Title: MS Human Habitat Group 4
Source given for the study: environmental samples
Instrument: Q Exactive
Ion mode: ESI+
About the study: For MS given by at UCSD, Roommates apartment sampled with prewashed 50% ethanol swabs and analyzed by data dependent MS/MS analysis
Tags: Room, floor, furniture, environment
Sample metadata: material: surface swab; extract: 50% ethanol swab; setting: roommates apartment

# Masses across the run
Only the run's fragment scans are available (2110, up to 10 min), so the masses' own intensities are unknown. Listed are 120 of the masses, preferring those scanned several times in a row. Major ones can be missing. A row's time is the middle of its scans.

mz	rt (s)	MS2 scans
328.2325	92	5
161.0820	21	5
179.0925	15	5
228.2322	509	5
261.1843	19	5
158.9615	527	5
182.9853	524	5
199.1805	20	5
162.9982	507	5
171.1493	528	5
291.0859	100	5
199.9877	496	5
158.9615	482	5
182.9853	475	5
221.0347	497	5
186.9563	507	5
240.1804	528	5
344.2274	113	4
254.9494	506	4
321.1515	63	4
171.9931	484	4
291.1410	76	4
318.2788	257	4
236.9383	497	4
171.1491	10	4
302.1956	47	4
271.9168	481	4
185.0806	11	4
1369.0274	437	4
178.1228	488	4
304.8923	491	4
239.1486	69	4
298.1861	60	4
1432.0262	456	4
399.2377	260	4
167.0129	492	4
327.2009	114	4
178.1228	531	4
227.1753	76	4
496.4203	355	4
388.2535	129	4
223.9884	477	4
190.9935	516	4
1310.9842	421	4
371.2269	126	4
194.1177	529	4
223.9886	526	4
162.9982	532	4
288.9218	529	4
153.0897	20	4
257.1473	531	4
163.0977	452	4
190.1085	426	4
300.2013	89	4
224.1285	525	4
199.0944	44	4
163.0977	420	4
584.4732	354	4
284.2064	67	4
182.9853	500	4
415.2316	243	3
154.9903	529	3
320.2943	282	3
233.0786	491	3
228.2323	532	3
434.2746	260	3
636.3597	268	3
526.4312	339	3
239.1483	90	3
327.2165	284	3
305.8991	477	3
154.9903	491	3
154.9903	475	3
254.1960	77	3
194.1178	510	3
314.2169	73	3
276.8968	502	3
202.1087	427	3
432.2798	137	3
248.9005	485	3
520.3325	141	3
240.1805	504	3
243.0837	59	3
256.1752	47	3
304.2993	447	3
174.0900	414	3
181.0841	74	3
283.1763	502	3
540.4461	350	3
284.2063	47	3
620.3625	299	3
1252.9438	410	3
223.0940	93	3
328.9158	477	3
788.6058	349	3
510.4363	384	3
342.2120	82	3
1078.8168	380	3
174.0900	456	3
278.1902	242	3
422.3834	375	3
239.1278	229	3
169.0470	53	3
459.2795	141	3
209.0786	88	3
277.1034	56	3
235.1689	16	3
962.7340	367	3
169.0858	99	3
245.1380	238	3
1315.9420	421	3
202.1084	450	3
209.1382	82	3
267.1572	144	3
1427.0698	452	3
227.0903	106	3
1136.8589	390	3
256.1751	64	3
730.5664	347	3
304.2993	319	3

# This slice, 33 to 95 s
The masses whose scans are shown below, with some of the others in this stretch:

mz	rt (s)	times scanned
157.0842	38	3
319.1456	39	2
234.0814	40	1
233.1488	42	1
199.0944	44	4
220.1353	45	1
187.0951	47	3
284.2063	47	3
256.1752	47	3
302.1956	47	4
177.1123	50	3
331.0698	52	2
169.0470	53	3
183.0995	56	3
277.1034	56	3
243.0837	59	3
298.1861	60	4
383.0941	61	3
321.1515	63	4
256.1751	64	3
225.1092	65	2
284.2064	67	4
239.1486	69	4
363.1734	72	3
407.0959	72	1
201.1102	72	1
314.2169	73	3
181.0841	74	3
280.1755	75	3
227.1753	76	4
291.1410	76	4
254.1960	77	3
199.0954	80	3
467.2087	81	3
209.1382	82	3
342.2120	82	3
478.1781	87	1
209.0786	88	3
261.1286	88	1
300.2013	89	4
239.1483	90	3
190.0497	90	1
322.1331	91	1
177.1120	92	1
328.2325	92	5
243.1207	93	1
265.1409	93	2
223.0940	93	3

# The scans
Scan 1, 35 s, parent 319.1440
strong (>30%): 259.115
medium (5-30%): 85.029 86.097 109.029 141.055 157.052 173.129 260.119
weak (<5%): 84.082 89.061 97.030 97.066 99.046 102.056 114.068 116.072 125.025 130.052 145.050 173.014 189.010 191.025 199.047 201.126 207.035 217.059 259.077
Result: Low-mass fragments fit 173.129 C8H17N2O2+, 109.029 C6H5O2+, 86.097 C5H12N+, 85.029 C4H5O2+.

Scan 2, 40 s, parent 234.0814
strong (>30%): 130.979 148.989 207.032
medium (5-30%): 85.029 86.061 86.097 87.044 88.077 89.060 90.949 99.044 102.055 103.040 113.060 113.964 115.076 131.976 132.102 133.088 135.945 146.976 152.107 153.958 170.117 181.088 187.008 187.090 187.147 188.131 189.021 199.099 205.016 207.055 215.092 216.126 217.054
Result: Low-mass fragments fit 115.076 C6H11O2+, 113.060 C6H9O2+, 102.055 C4H8NO2+, 99.044 C5H7O2+, 89.060 C4H9O2+, 87.044 C4H7O2+, 86.097 C5H12N+, 85.029 C4H5O2+. Possible markers: 89.060 (polyethylene glycol unit).

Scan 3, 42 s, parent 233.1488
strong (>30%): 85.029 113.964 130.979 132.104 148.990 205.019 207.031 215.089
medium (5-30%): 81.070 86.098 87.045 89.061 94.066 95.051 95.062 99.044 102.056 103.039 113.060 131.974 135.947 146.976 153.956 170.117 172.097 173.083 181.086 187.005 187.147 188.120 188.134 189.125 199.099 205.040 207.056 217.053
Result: Ion formula probably C10H21N2O4+. This spectrum alone may not be enough to confirm it. Much of the strong signal is not assigned to this ion.

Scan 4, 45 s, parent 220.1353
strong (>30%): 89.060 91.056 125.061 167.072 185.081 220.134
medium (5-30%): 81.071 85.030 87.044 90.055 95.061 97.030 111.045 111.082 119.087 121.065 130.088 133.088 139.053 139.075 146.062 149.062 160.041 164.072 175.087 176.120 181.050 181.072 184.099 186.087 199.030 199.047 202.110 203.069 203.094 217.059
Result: Mass differences fit C4H8 to 164.072. Low-mass fragments fit 90.055 C3H8NO2+, 89.060 C4H9O2+, 87.044 C4H7O2+. Possible markers: 89.060 (polyethylene glycol unit).

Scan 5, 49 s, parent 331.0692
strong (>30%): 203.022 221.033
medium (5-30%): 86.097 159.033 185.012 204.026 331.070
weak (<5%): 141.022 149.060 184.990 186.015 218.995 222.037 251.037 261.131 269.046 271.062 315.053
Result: Mass differences fit C6H10O4 to 185.012. Low-mass fragments fit 86.097 C5H12N+. Formula candidates: C12H16N2O7P+, score 0.15.

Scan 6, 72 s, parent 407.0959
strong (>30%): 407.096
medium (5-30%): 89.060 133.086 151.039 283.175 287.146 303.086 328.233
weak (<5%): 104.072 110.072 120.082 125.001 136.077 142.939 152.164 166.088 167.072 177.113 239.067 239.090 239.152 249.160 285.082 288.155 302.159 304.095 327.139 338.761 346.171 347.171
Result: Mass differences fit SO3 to 327.139. Low-mass fragments fit 89.060 C4H9O2+. Possible markers: 89.060 (polyethylene glycol unit).

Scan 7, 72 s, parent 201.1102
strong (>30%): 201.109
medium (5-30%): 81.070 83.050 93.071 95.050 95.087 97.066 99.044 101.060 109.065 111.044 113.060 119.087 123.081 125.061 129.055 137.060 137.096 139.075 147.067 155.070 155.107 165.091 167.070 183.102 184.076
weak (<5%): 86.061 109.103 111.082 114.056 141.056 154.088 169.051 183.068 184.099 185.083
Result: Ion formula probably C6H13N6O2+. Another ion of the same compound would help confirm this.

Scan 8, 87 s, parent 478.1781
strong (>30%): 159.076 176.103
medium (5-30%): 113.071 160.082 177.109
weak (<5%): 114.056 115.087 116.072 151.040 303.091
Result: Low-mass fragments fit 159.076 C6H11N2O3+, 113.071 C5H9N2O+.

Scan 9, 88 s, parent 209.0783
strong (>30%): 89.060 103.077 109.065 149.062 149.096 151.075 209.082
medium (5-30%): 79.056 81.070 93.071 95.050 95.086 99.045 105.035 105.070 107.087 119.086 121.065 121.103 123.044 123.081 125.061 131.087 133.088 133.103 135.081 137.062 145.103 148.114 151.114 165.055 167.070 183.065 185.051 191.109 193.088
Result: Low-mass fragments fit 123.081 C8H11O+, 109.065 C7H9O+, 99.045 C5H7O2+, 95.086 C7H11+, 95.050 C6H7O+, 89.060 C4H9O2+, 81.070 C6H9+. Possible markers: 89.060 (polyethylene glycol unit).

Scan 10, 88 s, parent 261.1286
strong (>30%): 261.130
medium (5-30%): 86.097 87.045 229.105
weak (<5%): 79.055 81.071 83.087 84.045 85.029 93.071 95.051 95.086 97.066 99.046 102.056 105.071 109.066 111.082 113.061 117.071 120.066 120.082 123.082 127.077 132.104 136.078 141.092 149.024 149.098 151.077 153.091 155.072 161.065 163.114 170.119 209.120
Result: Low-mass fragments fit 153.091 C9H13O2+, 120.066 C4H10NO3+, 87.045 C4H7O2+, 86.097 C5H12N+. Possible markers: 86.097 (leucine or isoleucine immonium).

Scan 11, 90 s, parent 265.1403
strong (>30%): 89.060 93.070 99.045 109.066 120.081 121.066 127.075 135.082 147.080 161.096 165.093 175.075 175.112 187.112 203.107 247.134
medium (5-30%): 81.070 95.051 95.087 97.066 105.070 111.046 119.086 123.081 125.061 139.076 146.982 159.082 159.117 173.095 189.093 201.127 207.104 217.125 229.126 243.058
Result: Low-mass fragments fit 123.081 C8H11O+, 93.070 C7H9+, 89.060 C4H9O2+, 81.070 C6H9+. Possible markers: 89.060 (polyethylene glycol unit).

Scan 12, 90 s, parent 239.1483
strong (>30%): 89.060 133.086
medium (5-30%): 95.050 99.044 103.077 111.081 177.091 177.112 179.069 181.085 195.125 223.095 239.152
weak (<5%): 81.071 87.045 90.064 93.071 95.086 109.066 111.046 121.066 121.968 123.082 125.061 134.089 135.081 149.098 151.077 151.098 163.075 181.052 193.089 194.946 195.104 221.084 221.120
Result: [M+H]+ of C10H22O6, probably pentaethylene glycol, OCCOCCOCCOCCOCCO.
Structure candidates for C10H22O6 [M+H]+, most likely first: pentaethylene glycol, OCCOCCOCCOCCOCCO: 0.75; other: 0.25
Peak formulas, by exact mass: 89.060 = C4H9O2+ from *CCOCCO; 95.050 = C6H7O+; 95.086 = C7H11+; 99.044 = C5H7O2+; 111.081 = C7H11O+; 135.081 = C9H11O+; 239.152 = precursor

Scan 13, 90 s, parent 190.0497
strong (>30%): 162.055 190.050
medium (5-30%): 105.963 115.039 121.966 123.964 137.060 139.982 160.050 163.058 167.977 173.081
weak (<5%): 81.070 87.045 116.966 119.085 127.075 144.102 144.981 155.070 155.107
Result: C10H8NO3+; most likely C10H7NO3 as [M+H]+. No structure assigned.
Structure candidates for C10H7NO3 [M+H]+, most likely first: Kynurenic acid, O=C(O)c1cc(=O)c2ccccc2[nH]1: 0.34; (8-hydroxyquinolin-2-yl) formate, O=COc1ccc2cccc(O)c2n1: 0.10; (4-oxo-1H-quinolin-2-yl) formate, O=COc1cc(=O)c2ccccc2[nH]1: 0.04; other: 0.52
Peak formulas, by exact mass: 162.055 = C9H8NO2+ loss of CO; 190.050 = precursor

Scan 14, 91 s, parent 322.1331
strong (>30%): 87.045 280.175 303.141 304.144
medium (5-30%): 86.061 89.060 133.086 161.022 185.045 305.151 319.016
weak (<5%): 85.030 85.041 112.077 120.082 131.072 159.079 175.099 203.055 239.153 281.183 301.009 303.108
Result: Low-mass fragments fit 89.060 C4H9O2+, 87.045 C4H7O2+, 86.061 C4H8NO+.

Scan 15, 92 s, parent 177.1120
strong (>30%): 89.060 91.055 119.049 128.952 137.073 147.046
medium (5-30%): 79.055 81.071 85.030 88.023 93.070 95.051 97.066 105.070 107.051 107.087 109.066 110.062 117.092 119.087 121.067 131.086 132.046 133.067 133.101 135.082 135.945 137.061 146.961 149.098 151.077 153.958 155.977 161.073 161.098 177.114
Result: Ion formula probably C8H17O4+. Much of the strong signal is not assigned to this ion.

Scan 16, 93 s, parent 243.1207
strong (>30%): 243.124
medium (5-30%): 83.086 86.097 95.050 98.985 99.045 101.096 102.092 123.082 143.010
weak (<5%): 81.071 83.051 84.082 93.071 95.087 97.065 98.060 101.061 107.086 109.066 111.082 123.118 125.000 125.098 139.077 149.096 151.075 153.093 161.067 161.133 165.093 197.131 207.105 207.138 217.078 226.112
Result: Low-mass fragments fit 149.096 C10H13O+, 107.086 C8H11+, 102.092 C5H12NO+, 101.096 C6H13O+, 98.060 C5H8NO+, 86.097 C5H12N+, 83.086 C6H11+, 81.071 C6H9+. Possible markers: 86.097 (leucine or isoleucine immonium).

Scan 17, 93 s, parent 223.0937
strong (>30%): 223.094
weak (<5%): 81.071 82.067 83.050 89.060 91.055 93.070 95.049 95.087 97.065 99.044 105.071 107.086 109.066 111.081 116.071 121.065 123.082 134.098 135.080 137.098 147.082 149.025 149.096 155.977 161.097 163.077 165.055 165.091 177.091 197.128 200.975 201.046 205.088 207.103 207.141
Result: Ion formula probably C10H16NaO4+.

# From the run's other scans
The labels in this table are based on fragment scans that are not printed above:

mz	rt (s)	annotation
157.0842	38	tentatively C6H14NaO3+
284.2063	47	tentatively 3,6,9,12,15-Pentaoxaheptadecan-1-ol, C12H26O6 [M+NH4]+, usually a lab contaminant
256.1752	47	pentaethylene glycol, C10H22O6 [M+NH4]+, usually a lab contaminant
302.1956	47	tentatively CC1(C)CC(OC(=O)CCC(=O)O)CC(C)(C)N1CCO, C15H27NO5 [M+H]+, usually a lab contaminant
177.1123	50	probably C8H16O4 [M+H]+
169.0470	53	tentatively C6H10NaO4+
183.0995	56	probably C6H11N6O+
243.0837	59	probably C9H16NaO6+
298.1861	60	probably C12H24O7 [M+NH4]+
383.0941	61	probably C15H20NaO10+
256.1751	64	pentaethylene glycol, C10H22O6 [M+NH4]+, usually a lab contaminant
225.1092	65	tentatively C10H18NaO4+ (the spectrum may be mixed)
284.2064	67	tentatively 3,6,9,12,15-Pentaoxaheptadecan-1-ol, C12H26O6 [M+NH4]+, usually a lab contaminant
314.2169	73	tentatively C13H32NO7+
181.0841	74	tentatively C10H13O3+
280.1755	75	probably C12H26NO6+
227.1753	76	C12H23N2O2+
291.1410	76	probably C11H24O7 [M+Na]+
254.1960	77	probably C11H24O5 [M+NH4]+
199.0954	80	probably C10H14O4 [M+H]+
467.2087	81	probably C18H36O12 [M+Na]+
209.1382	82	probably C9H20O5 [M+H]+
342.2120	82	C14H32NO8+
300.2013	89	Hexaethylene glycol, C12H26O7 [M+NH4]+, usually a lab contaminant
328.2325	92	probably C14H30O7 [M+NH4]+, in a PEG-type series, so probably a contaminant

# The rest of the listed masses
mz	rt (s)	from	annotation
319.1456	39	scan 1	not assigned
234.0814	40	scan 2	not assigned
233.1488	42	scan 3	tentatively C10H21N2O4+ (the spectrum may be mixed)
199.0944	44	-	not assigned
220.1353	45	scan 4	not assigned
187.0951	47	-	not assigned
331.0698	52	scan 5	not assigned
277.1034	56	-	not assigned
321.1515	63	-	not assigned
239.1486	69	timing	probably [M+H]+ of the molecule that gives 256.1751 (pentaethylene glycol), usually a lab contaminant
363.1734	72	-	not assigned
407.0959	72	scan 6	not assigned
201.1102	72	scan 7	tentatively C6H13N6O2+
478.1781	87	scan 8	not assigned
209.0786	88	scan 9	not assigned
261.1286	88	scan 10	not assigned
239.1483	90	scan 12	likely pentaethylene glycol, C10H22O6 [M+H]+, usually a lab contaminant
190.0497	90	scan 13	probably C10H7NO3 [M+H]+
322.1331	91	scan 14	not assigned
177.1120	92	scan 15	tentatively C8H17O4+ (the spectrum may be mixed)
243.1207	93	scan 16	not assigned
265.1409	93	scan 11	not assigned
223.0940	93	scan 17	tentatively C10H16NaO4+

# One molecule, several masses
- At 64 s, 2 masses probably come from one molecule, pentaethylene glycol (C10H22O6), usually a lab contaminant: 256.1751 [M+NH4]+ and 239.1486 [M+H]+.